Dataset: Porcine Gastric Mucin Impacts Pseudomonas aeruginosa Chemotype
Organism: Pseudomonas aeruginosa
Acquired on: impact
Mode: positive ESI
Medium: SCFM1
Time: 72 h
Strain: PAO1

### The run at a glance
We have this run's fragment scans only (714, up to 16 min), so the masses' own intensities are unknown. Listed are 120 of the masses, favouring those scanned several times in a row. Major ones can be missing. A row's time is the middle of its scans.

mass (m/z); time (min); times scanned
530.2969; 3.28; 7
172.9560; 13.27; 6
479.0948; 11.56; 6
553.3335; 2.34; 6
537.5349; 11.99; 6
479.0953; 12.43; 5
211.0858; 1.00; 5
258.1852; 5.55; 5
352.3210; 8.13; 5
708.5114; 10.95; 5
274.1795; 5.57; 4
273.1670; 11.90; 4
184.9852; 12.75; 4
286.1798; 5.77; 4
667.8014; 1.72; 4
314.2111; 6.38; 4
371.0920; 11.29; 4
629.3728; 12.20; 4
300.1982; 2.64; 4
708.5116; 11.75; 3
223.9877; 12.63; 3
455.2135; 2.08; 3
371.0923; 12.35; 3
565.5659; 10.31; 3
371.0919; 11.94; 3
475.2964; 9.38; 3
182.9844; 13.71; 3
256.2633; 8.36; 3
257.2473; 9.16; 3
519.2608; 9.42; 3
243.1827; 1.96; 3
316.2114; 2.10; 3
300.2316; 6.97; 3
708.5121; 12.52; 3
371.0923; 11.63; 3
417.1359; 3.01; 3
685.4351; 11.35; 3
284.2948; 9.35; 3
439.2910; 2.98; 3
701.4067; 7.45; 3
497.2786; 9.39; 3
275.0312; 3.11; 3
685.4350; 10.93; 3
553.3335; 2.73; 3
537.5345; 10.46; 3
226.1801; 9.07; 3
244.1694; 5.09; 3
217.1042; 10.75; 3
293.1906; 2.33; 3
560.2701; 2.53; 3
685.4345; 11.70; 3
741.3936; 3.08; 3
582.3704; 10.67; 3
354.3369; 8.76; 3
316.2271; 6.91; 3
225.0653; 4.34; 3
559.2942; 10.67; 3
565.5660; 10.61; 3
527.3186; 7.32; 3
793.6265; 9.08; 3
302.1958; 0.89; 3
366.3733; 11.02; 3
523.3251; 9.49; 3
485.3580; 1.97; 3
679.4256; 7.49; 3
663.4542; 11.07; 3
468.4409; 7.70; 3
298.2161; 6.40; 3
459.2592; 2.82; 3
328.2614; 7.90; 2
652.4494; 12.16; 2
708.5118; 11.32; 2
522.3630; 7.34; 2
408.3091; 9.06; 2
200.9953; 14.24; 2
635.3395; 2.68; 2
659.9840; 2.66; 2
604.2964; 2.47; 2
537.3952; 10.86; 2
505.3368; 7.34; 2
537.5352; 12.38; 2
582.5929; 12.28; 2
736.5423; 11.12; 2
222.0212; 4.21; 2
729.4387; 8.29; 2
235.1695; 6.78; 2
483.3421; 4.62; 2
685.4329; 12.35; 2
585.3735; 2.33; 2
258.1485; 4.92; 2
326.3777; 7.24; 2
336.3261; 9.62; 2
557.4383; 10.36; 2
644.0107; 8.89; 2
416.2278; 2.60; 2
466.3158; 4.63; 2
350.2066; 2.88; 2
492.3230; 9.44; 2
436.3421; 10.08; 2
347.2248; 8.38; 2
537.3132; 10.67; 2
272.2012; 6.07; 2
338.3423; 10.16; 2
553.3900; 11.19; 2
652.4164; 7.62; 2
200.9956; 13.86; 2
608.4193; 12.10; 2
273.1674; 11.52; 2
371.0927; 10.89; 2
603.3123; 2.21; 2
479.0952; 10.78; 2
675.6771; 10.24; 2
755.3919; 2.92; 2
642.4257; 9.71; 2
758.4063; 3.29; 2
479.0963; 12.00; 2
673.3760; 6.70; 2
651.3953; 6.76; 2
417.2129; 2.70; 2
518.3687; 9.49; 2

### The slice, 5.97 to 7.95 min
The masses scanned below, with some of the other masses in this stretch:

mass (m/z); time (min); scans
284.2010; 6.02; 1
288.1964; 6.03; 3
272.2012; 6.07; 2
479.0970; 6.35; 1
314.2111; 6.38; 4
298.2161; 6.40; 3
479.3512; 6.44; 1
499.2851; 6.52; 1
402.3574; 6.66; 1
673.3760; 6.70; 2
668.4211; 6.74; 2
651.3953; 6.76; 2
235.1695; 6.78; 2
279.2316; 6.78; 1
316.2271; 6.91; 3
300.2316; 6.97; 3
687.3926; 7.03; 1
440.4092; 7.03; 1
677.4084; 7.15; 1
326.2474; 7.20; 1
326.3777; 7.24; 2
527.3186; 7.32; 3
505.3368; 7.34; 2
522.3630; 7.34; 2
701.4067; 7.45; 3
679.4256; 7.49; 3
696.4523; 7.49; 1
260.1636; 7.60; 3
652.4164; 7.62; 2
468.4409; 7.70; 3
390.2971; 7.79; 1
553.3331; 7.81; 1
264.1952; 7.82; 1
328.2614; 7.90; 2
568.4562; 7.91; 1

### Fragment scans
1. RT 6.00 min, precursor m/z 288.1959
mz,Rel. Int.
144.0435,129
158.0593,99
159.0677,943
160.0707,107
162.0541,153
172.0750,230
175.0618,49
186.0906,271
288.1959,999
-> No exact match. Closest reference: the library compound, CCCCCCCCCc1c(C)c(O)c2ccccc2[n+]1[O-] ([M+H]+ 302.2115), shifted by -14.0157 (-CH2). Ion C18H26NO2+, neutral C18H25NO2. Likely change: one CH2 fewer (demethylated form or lower homolog). The link is tentative.
Peak assignments:
m/z 144.0435 C9H6NO+
m/z 158.0593 C10H8NO+
m/z 159.0677 C10H9NO+•
m/z 162.0541 C9H8NO2+
m/z 172.0750 C11H10NO+
m/z 186.0906 C12H12NO+
m/z 288.1959 C18H26NO2+ (precursor)

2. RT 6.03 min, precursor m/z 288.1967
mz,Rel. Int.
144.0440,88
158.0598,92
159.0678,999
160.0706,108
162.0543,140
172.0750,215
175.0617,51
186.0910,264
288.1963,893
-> Composition C18H26NO2+; not identified further. Confidence 1.00.
Peak assignments:
m/z 144.0440 C9H6NO+
m/z 158.0598 C10H8NO+
m/z 159.0678 C10H9NO+•
m/z 162.0543 C9H8NO2+
m/z 172.0750 C11H10NO+
m/z 186.0910 C12H12NO+
m/z 288.1963 C18H26NO2+ (precursor)

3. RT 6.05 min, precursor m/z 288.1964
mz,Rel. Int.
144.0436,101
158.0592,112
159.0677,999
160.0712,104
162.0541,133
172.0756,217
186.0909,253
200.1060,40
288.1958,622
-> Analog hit: a known compound | CCCCCCCCCc1c(C)c(O)c2ccccc2[n+]1[O-] | [M+H]+ | delta -14.0157 | -CH2. That gives C18H25NO2 ([M+H]+). Probably one CH2 fewer (demethylated form or lower homolog); the site is not known. Treat the relationship as a lead only.
Peak assignments:
m/z 144.0436 C9H6NO+
m/z 158.0592 C10H8NO+
m/z 159.0677 C10H9NO+•
m/z 162.0541 C9H8NO2+
m/z 172.0756 C11H10NO+
m/z 186.0909 C12H12NO+
m/z 200.1060 C13H14NO+ loss of C5H12O
m/z 288.1958 C18H26NO2+ (precursor)

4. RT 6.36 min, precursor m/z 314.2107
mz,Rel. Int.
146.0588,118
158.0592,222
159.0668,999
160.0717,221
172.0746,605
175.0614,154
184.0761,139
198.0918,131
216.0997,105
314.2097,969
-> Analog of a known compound (CCCCCC=CCc1c(C)c(O)c2ccccc2[n+]1[O-]); mass difference +28.0313, +C2H4. Likely C20H27NO2, observed as [M+H]+. The scaffold is a hypothesis.
Peak assignments:
m/z 146.0588 C9H8NO+
m/z 158.0592 C10H8NO+
m/z 159.0668 C10H9NO+•
m/z 172.0746 C11H10NO+
m/z 175.0614 C10H9NO2+•
m/z 184.0761 C12H10NO+
m/z 198.0918 C13H12NO+
m/z 216.0997 C13H14NO2+ loss of C7H14
m/z 314.2097 C20H28NO2+ (precursor)

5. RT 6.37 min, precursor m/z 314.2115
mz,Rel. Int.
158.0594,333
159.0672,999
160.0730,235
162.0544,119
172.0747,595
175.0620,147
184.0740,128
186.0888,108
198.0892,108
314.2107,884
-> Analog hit: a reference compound | CCCCCC=CCc1c(C)c(O)c2ccccc2[n+]1[O-] | [M+H]+ | delta +28.0313 | +C2H4. That gives C20H27NO2 ([M+H]+). The link is tentative.
Peak assignments:
m/z 158.0594 C10H8NO+
m/z 159.0672 C10H9NO+•
m/z 162.0544 C9H8NO2+
m/z 172.0747 C11H10NO+
m/z 175.0620 C10H9NO2+•
m/z 198.0892 C13H12NO+
m/z 314.2107 C20H28NO2+ (precursor)

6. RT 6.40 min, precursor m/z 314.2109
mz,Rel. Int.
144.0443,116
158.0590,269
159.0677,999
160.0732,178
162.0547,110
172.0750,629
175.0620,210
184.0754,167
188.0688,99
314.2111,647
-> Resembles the [M+H]+ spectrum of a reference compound (CCCCCC=CCc1c(C)c(O)c2ccccc2[n+]1[O-], m/z 286.1802); the precursor differs by +C2H4. That gives C20H27NO2 ([M+H]+). The scaffold is a hypothesis.
Peak assignments:
m/z 144.0443 C9H6NO+
m/z 158.0590 C10H8NO+
m/z 159.0677 C10H9NO+•
m/z 162.0547 C9H8NO2+
m/z 172.0750 C11H10NO+
m/z 175.0620 C10H9NO2+•
m/z 184.0754 C12H10NO+
m/z 188.0688 C11H10NO2+
m/z 314.2111 C20H28NO2+ (precursor)

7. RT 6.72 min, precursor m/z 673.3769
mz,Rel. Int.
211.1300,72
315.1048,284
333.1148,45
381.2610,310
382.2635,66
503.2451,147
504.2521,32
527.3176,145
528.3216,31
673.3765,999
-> Tentatively Rha-Rha-C10-C10, CCCCCCCC(CC(=O)O)OC(=O)CC(CCCCCCC)OC1OC(C)C(O)C(O)C1OC1OC(C)C(O)C(O)C1O or a related isomer (C32H58O13, [M+Na]+). Confidence 0.67.
Peak assignments:
m/z 211.1300 C10H20NaO3+
m/z 527.3176 C26H48NaO9+
m/z 673.3765 C32H58NaO13+ (precursor)

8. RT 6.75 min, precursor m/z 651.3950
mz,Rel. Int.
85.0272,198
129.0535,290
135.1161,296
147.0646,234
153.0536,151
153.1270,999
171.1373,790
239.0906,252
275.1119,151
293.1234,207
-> Elutes with scan 7, and together they fit one molecule, C32H58O13, as [M+Na]+ there and [M+H]+ here. So this ion is probably C32H59O13+.
Peak assignments:
m/z 85.0272 C4H5O2+
m/z 129.0535 C6H9O3+
m/z 135.1161 C10H15+
m/z 147.0646 C6H11O4+
m/z 153.0536 C8H9O3+
m/z 153.1270 C10H17O+
m/z 171.1373 C10H19O2+
m/z 239.0906 C12H15O5+
m/z 275.1119 C12H19O7+
m/z 293.1234 C12H21O8+
Structure candidates for C32H58O13 [M+H]+, most likely first:
Rha-Rha-C10-C10, CCCCCCCC(CC(=O)O)OC(=O)CC(CCCCCCC)OC1OC(C)C(O)C(O)C1OC1OC(C)C(O)C(O)C1O, p=0.49
CCCCCCCC(CC(=O)O)OC(=O)CC(CCCCCCC)OC1OC(C)C(O)C(OC2OC(C)C(O)C(O)C2O)C1O, p=0.08
none of these, p=0.43

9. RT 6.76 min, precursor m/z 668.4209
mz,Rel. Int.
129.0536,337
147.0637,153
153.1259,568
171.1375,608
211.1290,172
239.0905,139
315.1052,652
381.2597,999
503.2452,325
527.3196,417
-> Appears at about the same time as scan 7, and together they fit one molecule, C32H58O13, as [M+Na]+ there and [M+NH4]+ here. The ion is then C32H62NO13+.
Peak assignments:
m/z 129.0536 C6H9O3+
m/z 147.0637 C6H11O4+
m/z 153.1259 C10H17O+
m/z 171.1375 C10H19O2+
m/z 239.0905 C12H15O5+
m/z 315.1052 C14H19O8+
Structure candidates for C32H58O13 [M+NH4]+, most likely first:
Rha-Rha-C10-C10, CCCCCCCC(CC(=O)O)OC(=O)CC(CCCCCCC)OC1OC(C)C(O)C(O)C1OC1OC(C)C(O)C(O)C1O, p=0.47
CCCCCCCC(CC(=O)O)OC(=O)CC(CCCCCCC)OC1OC(C)C(O)C(OC2OC(C)C(O)C(O)C2O)C1O, p=0.12
none of these, p=0.41

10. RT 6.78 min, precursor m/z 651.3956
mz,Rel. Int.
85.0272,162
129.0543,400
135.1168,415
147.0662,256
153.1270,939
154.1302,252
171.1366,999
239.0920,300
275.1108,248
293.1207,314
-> Appears at about the same time as scan 7, and together they fit one molecule, C32H58O13, as [M+Na]+ there and [M+H]+ here. The ion is then C32H59O13+.
Peak assignments:
m/z 85.0272 C4H5O2+
m/z 129.0543 C6H9O3+
m/z 135.1168 C10H15+
m/z 153.1270 C10H17O+
m/z 171.1366 C10H19O2+
m/z 239.0920 C12H15O5+
m/z 275.1108 C12H19O7+
m/z 293.1207 C12H21O8+
Structure candidates for C32H58O13 [M+H]+, most likely first:
Rha-Rha-C10-C10, CCCCCCCC(CC(=O)O)OC(=O)CC(CCCCCCC)OC1OC(C)C(O)C(O)C1OC1OC(C)C(O)C(O)C1O, p=0.49
CCCCCCCC(CC(=O)O)OC(=O)CC(CCCCCCC)OC1OC(C)C(O)C(OC2OC(C)C(O)C(O)C2O)C1O, p=0.10
none of these, p=0.41

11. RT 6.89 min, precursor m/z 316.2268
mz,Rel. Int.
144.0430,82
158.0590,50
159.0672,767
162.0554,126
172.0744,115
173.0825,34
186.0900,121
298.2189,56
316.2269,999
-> Ion C20H30NO2+, likely [M+H]+ of C20H29NO2; structure open. Confidence 0.98.
Peak assignments:
m/z 144.0430 C9H6NO+
m/z 158.0590 C10H8NO+
m/z 159.0672 C10H9NO+•
m/z 162.0554 C9H8NO2+
m/z 172.0744 C11H10NO+
m/z 186.0900 C12H12NO+
m/z 316.2269 C20H30NO2+ (precursor)
Structure candidates for C20H29NO2 [M+H]+, most likely first:
CCCCCCCCCCCc1cc(O)c2ccccc2[n+]1[O-] (in silico), p=0.13
none of these, p=0.87

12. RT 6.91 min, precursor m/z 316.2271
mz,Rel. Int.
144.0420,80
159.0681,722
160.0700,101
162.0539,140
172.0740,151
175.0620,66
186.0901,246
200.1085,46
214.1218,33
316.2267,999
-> Ion C20H30NO2+, likely [M+H]+ of C20H29NO2; structure open. Confidence 0.98.
Peak assignments:
m/z 159.0681 C10H9NO+•
m/z 162.0539 C9H8NO2+
m/z 172.0740 C11H10NO+
m/z 186.0901 C12H12NO+
m/z 214.1218 C14H16NO+
m/z 316.2267 C20H30NO2+ (precursor)
Structure candidates for C20H29NO2 [M+H]+, most likely first:
CCCCCCCCCCCc1cc(O)c2ccccc2[n+]1[O-] (in silico), p=0.13
none of these, p=0.87

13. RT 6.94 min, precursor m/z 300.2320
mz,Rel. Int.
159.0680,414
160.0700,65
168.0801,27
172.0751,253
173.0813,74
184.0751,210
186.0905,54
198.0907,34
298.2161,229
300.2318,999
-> Ranked ion formulas (unconfirmed): C20H30NO+, score 0.88. The first would be C20H29NO as [M+H]+. Assuming C20H30NO+: assigned product ions: 186.0905 C12H12NO+, 172.0751 C11H10NO+. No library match.

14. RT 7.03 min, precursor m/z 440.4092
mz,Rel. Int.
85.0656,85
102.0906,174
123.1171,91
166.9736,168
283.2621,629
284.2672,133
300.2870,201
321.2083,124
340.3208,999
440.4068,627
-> Ion C27H54NO3+, likely [M+H]+ of C27H53NO3; structure open. Confidence 0.80.
Peak assignments:
m/z 85.0656 C5H9O+
m/z 102.0906 C5H12NO+
m/z 123.1171 C9H15+
m/z 283.2621 C18H35O2+
m/z 300.2870 C18H38NO2+
m/z 340.3208 C21H42NO2+
m/z 440.4068 C27H54NO3+ (precursor)
Structure candidates for C27H53NO3 [M+H]+, most likely first:
CCCCCCCCCCCCCCCC(=O)OCCN1C(C)(C)CC(O)CC1(C)C (in silico), p=0.22
none of these, p=0.78

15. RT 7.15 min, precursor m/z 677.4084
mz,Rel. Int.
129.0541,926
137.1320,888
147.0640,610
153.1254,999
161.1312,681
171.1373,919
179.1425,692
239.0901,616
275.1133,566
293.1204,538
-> Tentative composition C34H61O13+. Confidence 0.81.
Peak assignments:
m/z 129.0541 C6H9O3+
m/z 137.1320 C10H17+
m/z 147.0640 C6H11O4+
m/z 161.1312 C12H17+
m/z 171.1373 C10H19O2+
m/z 179.1425 C12H19O+
m/z 239.0901 C12H15O5+
m/z 275.1133 C12H19O7+
m/z 293.1204 C12H21O8+

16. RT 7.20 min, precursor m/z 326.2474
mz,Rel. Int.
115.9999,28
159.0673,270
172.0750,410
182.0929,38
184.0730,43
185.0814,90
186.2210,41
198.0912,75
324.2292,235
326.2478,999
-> Ion C22H32NO+, likely [M+H]+ of C22H31NO; structure open. Confidence 0.92.
Peak assignments:
m/z 159.0673 C10H9NO+•
m/z 172.0750 C11H10NO+
m/z 198.0912 C13H12NO+
m/z 326.2478 C22H32NO+ (precursor)

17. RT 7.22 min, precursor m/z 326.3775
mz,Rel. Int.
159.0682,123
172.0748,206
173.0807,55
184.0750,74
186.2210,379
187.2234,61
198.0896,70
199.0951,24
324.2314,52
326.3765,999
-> Didecyl-dimethylammonium, CCCCCCCCCC[N+](C)(C)CCCCCCCCCC or a close isomer (C22H48N, [M]+).

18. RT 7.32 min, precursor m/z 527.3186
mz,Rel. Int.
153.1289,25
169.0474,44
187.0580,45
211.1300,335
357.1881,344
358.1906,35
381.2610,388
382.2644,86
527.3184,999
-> Likely Rha-C10-C10, CCCCCCCC(CC(=O)O)OC(=O)CC(CCCCCCC)OC1OC(C)C(O)C(O)C1O or a close isomer (C26H48O9, [M+Na]+). Confidence 0.81.
Peak assignments:
m/z 169.0474 C6H10NaO4+
m/z 211.1300 C10H20NaO3+
m/z 527.3184 C26H48NaO9+ (precursor)

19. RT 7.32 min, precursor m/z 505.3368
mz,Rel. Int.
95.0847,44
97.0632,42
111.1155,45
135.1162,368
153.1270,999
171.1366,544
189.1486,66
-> Elutes with scan 18, and together they fit one molecule, C26H48O9, as [M+Na]+ there and [M+H]+ here. [M+H]+ of Rha-C10-C10 (C26H48O9); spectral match. CCCCCCCC(CC(=O)O)OC(=O)CC(CCCCCCC)OC1OC(C)C(O)C(O)C1O Isomers are not excluded.
Peak assignments:
m/z 95.0847 C7H11+
m/z 111.1155 C8H15+
m/z 135.1162 C10H15+
m/z 153.1270 C10H17O+
m/z 171.1366 C10H19O2+
m/z 189.1486 C10H21O3+

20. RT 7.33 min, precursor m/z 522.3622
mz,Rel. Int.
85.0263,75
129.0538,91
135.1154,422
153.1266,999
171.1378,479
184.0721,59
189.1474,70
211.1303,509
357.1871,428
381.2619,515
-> Appears at about the same time as scan 18, and together they fit one molecule, C26H48O9, as [M+Na]+ there and [M+NH4]+ here. Tentatively Rha-C10-C10, CCCCCCCC(CC(=O)O)OC(=O)CC(CCCCCCC)OC1OC(C)C(O)C(O)C1O or a related isomer (C26H48O9, [M+NH4]+). Confidence 0.66.
Peak assignments:
m/z 129.0538 C6H9O3+
m/z 135.1154 C10H15+
m/z 153.1266 C10H17O+
m/z 171.1378 C10H19O2+
m/z 189.1474 C10H21O3+

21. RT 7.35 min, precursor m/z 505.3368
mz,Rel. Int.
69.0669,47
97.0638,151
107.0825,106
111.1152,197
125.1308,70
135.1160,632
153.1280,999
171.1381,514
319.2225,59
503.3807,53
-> Elutes with scan 18, and the two masses fit one molecule, C26H48O9, as [M+Na]+ there and [M+H]+ here. Tentative: Rha-C10-C10 (C26H48O9, [M+H]+), C(CCCC)CCC(CC(=O)OC(CCCCCCC)CC(=O)O)OC1OC(C)C(O)C(O)C1O, or a close isomer.
Peak assignments:
m/z 97.0638 C6H9O+
m/z 125.1308 C9H17+
m/z 135.1160 C10H15+
m/z 153.1280 C10H17O+
m/z 171.1381 C10H19O2+

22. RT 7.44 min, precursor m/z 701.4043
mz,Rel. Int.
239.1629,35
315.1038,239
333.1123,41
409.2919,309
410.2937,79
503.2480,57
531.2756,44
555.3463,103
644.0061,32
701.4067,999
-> Tentatively CCCCCCCCCC(CC(=O)O)OC(=O)CC(CCCCCCC)OC1OC(C)C(O)C(O)C1OC1OC(C)C(O)C(O)C1O or a related isomer (C34H62O13, [M+Na]+). Confidence 0.52.
Peak assignments:
m/z 239.1629 C14H23O3+
m/z 315.1038 C12H20NaO8+
m/z 555.3463 C28H52NaO9+
m/z 701.4067 C34H62NaO13+ (precursor)
Structure candidates for C34H62O13 [M+Na]+, most likely first:
CCCCCCCCCC(CC(=O)O)OC(=O)CC(CCCCCCC)OC1OC(C)C(O)C(O)C1OC1OC(C)C(O)C(O)C1O, p=0.38
none of these, p=0.62

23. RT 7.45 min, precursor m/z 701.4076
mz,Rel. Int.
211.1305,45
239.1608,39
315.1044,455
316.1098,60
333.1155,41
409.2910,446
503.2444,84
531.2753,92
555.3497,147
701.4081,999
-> Tentatively CCCCCCCCCC(CC(=O)O)OC(=O)CC(CCCCCCC)OC1OC(C)C(O)C(O)C1OC1OC(C)C(O)C(O)C1O or a related isomer (C34H62O13, [M+Na]+). Confidence 0.52.
Peak assignments:
m/z 239.1608 C12H24NaO3+
m/z 701.4081 C34H62NaO13+ (precursor)
Structure candidates for C34H62O13 [M+Na]+, most likely first:
CCCCCCCCCC(CC(=O)O)OC(=O)CC(CCCCCCC)OC1OC(C)C(O)C(O)C1OC1OC(C)C(O)C(O)C1O, p=0.38
none of these, p=0.62

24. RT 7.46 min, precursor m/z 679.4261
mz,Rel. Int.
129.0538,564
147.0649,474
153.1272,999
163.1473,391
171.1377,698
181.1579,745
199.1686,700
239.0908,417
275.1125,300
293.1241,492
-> Appears at about the same time as scan 22, and the two masses fit one molecule, C34H62O13, as [M+Na]+ there and [M+H]+ here. Without that clue: Tentatively CCCCCCCCCC(CC(=O)OC(CCCCCCC)CC(=O)O)OC1OC(C)C(O)C(O)C1OC1OC(C)C(O)C(O)C1O or a related isomer (C34H62O13, [M+H]+). Confidence 0.52.
Peak assignments:
m/z 129.0538 C6H9O3+
m/z 147.0649 C6H11O4+
m/z 153.1272 C10H17O+
m/z 163.1473 C12H19+
m/z 171.1377 C10H19O2+
m/z 181.1579 C12H21O+
m/z 199.1686 C12H23O2+
m/z 239.0908 C12H15O5+
m/z 275.1125 C12H19O7+
m/z 293.1241 C12H21O8+
Structure candidates for C34H62O13 [M+H]+, most likely first:
CCCCCCCCCC(CC(=O)OC(CCCCCCC)CC(=O)O)OC1OC(C)C(O)C(O)C1OC1OC(C)C(O)C(O)C1O, p=0.18
CCCCCCCCCC(CC(=O)O)OC(=O)CC(CCCCCCC)OC1OC(C)C(O)C(O)C1OC1OC(C)C(O)C(O)C1O, p=0.14
none of these, p=0.68

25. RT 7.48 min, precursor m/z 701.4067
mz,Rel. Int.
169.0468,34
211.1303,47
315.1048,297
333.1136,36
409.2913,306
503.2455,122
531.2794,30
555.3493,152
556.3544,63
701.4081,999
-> Tentatively CCCCCCCCCC(CC(=O)O)OC(=O)CC(CCCCCCC)OC1OC(C)C(O)C(O)C1OC1OC(C)C(O)C(O)C1O or a related isomer (C34H62O13, [M+Na]+). Confidence 0.52.
Peak assignments:
m/z 169.0468 C6H10NaO4+
m/z 211.1303 C10H20NaO3+
m/z 333.1136 C12H22NaO9+
m/z 555.3493 C28H52NaO9+
m/z 701.4081 C34H62NaO13+ (precursor)
Structure candidates for C34H62O13 [M+Na]+, most likely first:
CCCCCCCCCC(CC(=O)O)OC(=O)CC(CCCCCCC)OC1OC(C)C(O)C(O)C1OC1OC(C)C(O)C(O)C1O, p=0.38
none of these, p=0.62

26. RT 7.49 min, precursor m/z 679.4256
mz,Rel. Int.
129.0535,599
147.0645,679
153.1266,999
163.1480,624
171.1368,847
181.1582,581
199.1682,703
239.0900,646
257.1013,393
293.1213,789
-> Comes out with scan 22, and the two masses fit one molecule, C34H62O13, as [M+Na]+ there and [M+H]+ here. Without that clue: Tentatively CCCCCCCCCC(CC(=O)OC(CCCCCCC)CC(=O)O)OC1OC(C)C(O)C(O)C1OC1OC(C)C(O)C(O)C1O or a related isomer (C34H62O13, [M+H]+). Confidence 0.52.
Peak assignments:
m/z 129.0535 C6H9O3+
m/z 147.0645 C6H11O4+
m/z 153.1266 C10H17O+
m/z 163.1480 C12H19+
m/z 171.1368 C10H19O2+
m/z 181.1582 C12H21O+
m/z 199.1682 C12H23O2+
m/z 239.0900 C12H15O5+
m/z 257.1013 C12H17O6+
m/z 293.1213 C12H21O8+
Structure candidates for C34H62O13 [M+H]+, most likely first:
CCCCCCCCCC(CC(=O)OC(CCCCCCC)CC(=O)O)OC1OC(C)C(O)C(O)C1OC1OC(C)C(O)C(O)C1O, p=0.18
CCCCCCCCCC(CC(=O)O)OC(=O)CC(CCCCCCC)OC1OC(C)C(O)C(O)C1OC1OC(C)C(O)C(O)C1O, p=0.14
none of these, p=0.68

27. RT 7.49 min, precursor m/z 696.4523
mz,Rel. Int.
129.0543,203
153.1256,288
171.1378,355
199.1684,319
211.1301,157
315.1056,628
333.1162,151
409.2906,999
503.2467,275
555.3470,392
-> Comes out with scan 22, and together they fit one molecule, C34H62O13, as [M+Na]+ there and [M+NH4]+ here. The ion is then C34H66NO13+.

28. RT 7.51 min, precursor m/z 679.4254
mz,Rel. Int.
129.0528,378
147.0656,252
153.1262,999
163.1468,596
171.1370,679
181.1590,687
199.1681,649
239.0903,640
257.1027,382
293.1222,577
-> Comes out with scan 22, and together they fit one molecule, C34H62O13, as [M+Na]+ there and [M+H]+ here. Going by this scan only: Tentatively CCCCCCCCCC(CC(=O)OC(CCCCCCC)CC(=O)O)OC1OC(C)C(O)C(O)C1OC1OC(C)C(O)C(O)C1O or a related isomer (C34H62O13, [M+H]+). Confidence 0.52. Likely class: Fatty Acyls.
Peak assignments:
m/z 147.0656 C6H11O4+
m/z 153.1262 C10H17O+
m/z 163.1468 C12H19+
m/z 171.1370 C10H19O2+
m/z 181.1590 C12H21O+
m/z 199.1681 C12H23O2+
m/z 239.0903 C12H15O5+
m/z 257.1027 C12H17O6+
m/z 293.1222 C12H21O8+
Structure candidates for C34H62O13 [M+H]+, most likely first:
CCCCCCCCCC(CC(=O)OC(CCCCCCC)CC(=O)O)OC1OC(C)C(O)C(O)C1OC1OC(C)C(O)C(O)C1O, p=0.18
CCCCCCCCCC(CC(=O)O)OC(=O)CC(CCCCCCC)OC1OC(C)C(O)C(O)C1OC1OC(C)C(O)C(O)C1O, p=0.14
none of these, p=0.68

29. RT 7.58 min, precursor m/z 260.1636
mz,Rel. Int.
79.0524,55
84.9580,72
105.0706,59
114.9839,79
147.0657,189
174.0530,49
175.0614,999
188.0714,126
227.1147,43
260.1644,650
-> Tentatively 2-heptyl-3-hydroxy-4(1H)-Quinolone, CCCCCCCc1nc2ccccc2c(O)c1O (C16H21NO2, [M+H]+). This scan alone may not settle the call. Confidence 0.51.
Peak assignments:
m/z 105.0706 C8H9+
m/z 175.0614 C10H9NO2+•
m/z 260.1644 C16H22NO2+ (precursor)
Structure candidates for C16H21NO2 [M+H]+, most likely first:
2-heptyl-3-hydroxy-4(1H)-Quinolone, CCCCCCCc1nc2ccccc2c(O)c1O, p=0.51
4-heptyl-3-hydroxy-1H-quinolin-2-one, CCCCCCCc1c(O)c(=O)[nH]c2ccccc12, p=0.03
none of these, p=0.46

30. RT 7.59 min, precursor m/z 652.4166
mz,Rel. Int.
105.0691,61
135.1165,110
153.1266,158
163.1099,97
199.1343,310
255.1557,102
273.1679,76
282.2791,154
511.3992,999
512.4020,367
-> Composition C32H63NO10P+; not identified further. Confidence 0.98.
Peak assignments:
m/z 105.0691 C8H9+
m/z 135.1165 C10H15+
m/z 153.1266 C10H17O+
m/z 163.1099 C11H15O+
m/z 199.1343 C14H17N+•
m/z 273.1679 C14H25O5+
m/z 282.2791 C18H36NO+
m/z 511.3992 C30H55O6+

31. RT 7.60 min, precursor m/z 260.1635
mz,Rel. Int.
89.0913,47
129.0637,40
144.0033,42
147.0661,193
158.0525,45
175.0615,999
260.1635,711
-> Tentatively 2-heptyl-3-hydroxy-4(1H)-Quinolone, CCCCCCCc1nc2ccccc2c(O)c1O (C16H21NO2, [M+H]+). Confidence 0.57.
Peak assignments:
m/z 175.0615 C10H9NO2+•
m/z 260.1635 C16H22NO2+ (precursor)
Structure candidates for C16H21NO2 [M+H]+, most likely first:
2-heptyl-3-hydroxy-4(1H)-Quinolone, CCCCCCCc1nc2ccccc2c(O)c1O, p=0.57
none of these, p=0.43

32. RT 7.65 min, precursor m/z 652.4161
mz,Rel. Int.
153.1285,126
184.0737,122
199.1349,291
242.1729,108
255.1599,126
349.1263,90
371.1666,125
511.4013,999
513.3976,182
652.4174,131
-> Composition C32H63NO10P+; not identified further. This scan alone may not settle the call. Confidence 0.96.
Peak assignments:
m/z 199.1349 C14H17N+•
m/z 242.1729 C13H24NO3+
m/z 255.1599 C14H23O4+
m/z 652.4174 C32H63NO10P+ (precursor)

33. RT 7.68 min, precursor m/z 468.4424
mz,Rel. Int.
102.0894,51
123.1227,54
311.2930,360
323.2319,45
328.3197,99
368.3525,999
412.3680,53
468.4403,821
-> Tentatively CCCCCCCCCCCCCCCCCC(=O)OCCN1C(C)(C)CC(O)CC1(C)C or a related isomer (C29H57NO3, [M+H]+). Confidence 0.69. Likely class: Fatty Acyls. This scan alone may not settle the call.
Peak assignments:
m/z 311.2930 C20H39O2+
m/z 328.3197 C20H42NO2+
m/z 368.3525 C23H46NO2+
m/z 468.4403 C29H58NO3+ (precursor)

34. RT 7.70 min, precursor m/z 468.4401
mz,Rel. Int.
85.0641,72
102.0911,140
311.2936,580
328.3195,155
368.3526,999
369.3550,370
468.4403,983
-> Tentatively CCCCCCCCCCCCCCCCCC(=O)OCCN1C(C)(C)CC(O)CC1(C)C or a related isomer (C29H57NO3, [M+H]+). Confidence 0.60. Likely class: Fatty Acyls.
Peak assignments:
m/z 85.0641 C5H9O+
m/z 102.0911 C5H12NO+
m/z 311.2936 C20H39O2+
m/z 328.3195 C20H42NO2+
m/z 368.3526 C23H46NO2+
m/z 468.4403 C29H58NO3+ (precursor)

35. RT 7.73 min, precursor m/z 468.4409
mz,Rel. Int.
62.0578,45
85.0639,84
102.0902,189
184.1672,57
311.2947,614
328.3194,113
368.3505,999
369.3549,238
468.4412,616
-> Tentatively CCCCCCCCCCCCCCCCCC(=O)OCCN1C(C)(C)CC(O)CC1(C)C or a related isomer (C29H57NO3, [M+H]+). Confidence 0.60.
Peak assignments:
m/z 85.0639 C5H9O+
m/z 102.0902 C5H12NO+
m/z 311.2947 C20H39O2+
m/z 328.3194 C20H42NO2+
m/z 368.3505 C23H46NO2+
m/z 468.4412 C29H58NO3+ (precursor)

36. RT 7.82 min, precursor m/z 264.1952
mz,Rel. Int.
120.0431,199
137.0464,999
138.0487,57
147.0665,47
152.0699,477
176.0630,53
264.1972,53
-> Ion C16H26NO2+, likely [M+H]+ of C16H25NO2; structure open. Confidence 0.95.
Peak assignments:
m/z 120.0431 C7H6NO+
m/z 137.0464 C7H7NO2+•
m/z 152.0699 C8H10NO2+
m/z 264.1972 C16H26NO2+ (precursor)

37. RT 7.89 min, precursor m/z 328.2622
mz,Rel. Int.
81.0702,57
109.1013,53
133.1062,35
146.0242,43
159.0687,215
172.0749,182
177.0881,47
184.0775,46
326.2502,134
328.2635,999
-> Tentative composition C22H34NO+.

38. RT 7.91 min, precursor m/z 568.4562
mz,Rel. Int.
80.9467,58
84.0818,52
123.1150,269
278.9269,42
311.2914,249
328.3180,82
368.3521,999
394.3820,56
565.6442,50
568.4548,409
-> Ion C33H62NO6+, likely [M+H]+ of C33H61NO6; structure open. This scan alone may not settle the call. Confidence 0.91.
Peak assignments:
m/z 311.2914 C20H39O2+
m/z 328.3180 C20H42NO2+
m/z 368.3521 C23H46NO2+
m/z 568.4548 C33H62NO6+ (precursor)
Structure candidates for C33H61NO6 [M+H]+, most likely first:
CCCCCCCCCCCCCCCCCC(=O)OCCN1C(C)(C)CC(OC(=O)CCC(=O)O)CC1(C)C (in silico), p=0.20
none of these, p=0.80

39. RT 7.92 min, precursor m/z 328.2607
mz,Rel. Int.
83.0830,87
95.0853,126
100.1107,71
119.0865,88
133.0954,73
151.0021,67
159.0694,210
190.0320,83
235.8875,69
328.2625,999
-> Tentative composition C22H34NO+. This scan alone may not settle the call.

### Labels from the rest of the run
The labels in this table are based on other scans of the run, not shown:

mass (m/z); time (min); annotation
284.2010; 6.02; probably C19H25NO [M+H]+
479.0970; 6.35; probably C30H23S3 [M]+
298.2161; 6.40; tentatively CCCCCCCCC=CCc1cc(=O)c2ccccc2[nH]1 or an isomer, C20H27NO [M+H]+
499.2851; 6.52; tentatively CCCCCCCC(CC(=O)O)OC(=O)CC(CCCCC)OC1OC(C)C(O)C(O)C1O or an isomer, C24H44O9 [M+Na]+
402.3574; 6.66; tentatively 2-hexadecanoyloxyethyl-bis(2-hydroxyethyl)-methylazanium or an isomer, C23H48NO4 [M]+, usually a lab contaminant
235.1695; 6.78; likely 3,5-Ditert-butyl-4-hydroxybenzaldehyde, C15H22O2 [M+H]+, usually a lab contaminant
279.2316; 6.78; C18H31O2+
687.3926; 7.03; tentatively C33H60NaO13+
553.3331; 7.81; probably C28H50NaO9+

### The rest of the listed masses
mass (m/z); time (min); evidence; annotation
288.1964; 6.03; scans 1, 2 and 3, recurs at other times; probably C18H25NO2 [M+H]+ (perhaps background, or a peak's tail)
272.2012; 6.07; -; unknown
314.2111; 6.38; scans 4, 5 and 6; probably C20H27NO2 [M+H]+
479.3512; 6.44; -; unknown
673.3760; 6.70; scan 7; tentatively Rha-Rha-C10-C10 or an isomer, C32H58O13 [M+Na]+
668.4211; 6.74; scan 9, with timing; probably [M+NH4]+ of the molecule that gives 673.3760 (tentatively Rha-Rha-C10-C10 or an isomer)
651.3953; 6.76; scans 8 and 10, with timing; probably [M+H]+ of the molecule that gives 673.3760 (tentatively Rha-Rha-C10-C10 or an isomer)
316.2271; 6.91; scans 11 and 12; probably C20H29NO2 [M+H]+
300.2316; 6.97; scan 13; unknown
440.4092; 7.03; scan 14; probably C27H53NO3 [M+H]+
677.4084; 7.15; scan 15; tentatively C34H61O13+
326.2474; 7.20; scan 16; probably C22H31NO [M+H]+
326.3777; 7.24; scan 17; likely Didecyl-dimethylammonium or an isomer, C22H48N [M]+, usually a lab contaminant
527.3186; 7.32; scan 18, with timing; probably [M+Na]+ of the molecule that gives 505.3368 (putatively Rha-C10-C10 or an isomer)
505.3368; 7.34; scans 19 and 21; putatively Rha-C10-C10 or an isomer, C26H48O9 [M+H]+
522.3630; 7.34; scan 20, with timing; probably [M+NH4]+ of the molecule that gives 505.3368 (putatively Rha-C10-C10 or an isomer)
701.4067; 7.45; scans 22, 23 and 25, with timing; tentatively CCCCCCCCCC(CC(=O)O)OC(=O)CC(CCCCCCC)OC1OC(C)C(O)C(O)C1OC1OC(C)C(O)C(O)C1O or an isomer, C34H62O13 [M+Na]+, though it may just be [M+Na]+ of the molecule that gives 679.4256 (C34H62O13)
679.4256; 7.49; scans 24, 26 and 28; tentatively CCCCCCCCCC(CC(=O)OC(CCCCCCC)CC(=O)O)OC1OC(C)C(O)C(O)C1OC1OC(C)C(O)C(O)C1O or an isomer, C34H62O13 [M+H]+
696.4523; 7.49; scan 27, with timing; probably [M+NH4]+ of the molecule that gives 679.4256 (C34H62O13)
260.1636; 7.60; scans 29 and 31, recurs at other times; tentatively 2-heptyl-3-hydroxy-4(1H)-Quinolone, C16H21NO2 [M+H]+ (perhaps background, or a peak's tail)
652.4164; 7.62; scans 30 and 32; C32H63NO10P+
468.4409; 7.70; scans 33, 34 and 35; tentatively CCCCCCCCCCCCCCCCCC(=O)OCCN1C(C)(C)CC(O)CC1(C)C or an isomer, C29H57NO3 [M+H]+, usually a lab contaminant
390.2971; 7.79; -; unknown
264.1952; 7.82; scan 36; probably C16H25NO2 [M+H]+
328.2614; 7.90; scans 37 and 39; tentatively C22H34NO+
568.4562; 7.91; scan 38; probably C33H61NO6 [M+H]+

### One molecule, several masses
- At 6.70 min, 3 masses probably come from one molecule, tentatively Rha-Rha-C10-C10 or an isomer (C32H58O13): 673.3760 [M+Na]+, 651.3953 [M+H]+ and 668.4211 [M+NH4]+.
- At 7.34 min, 3 masses probably come from one molecule, putatively Rha-C10-C10 or an isomer (C26H48O9): 505.3368 [M+H]+, 527.3186 [M+Na]+ and 522.3630 [M+NH4]+.
- At 7.49 min, 2 masses probably come from one molecule, tentatively CCCCCCCCCC(CC(=O)OC(CCCCCCC)CC(=O)O)OC1OC(C)C(O)C(O)C1OC1OC(C)C(O)C(O)C1O or an isomer (C34H62O13): 679.4256 [M+H]+ and 696.4523 [M+NH4]+.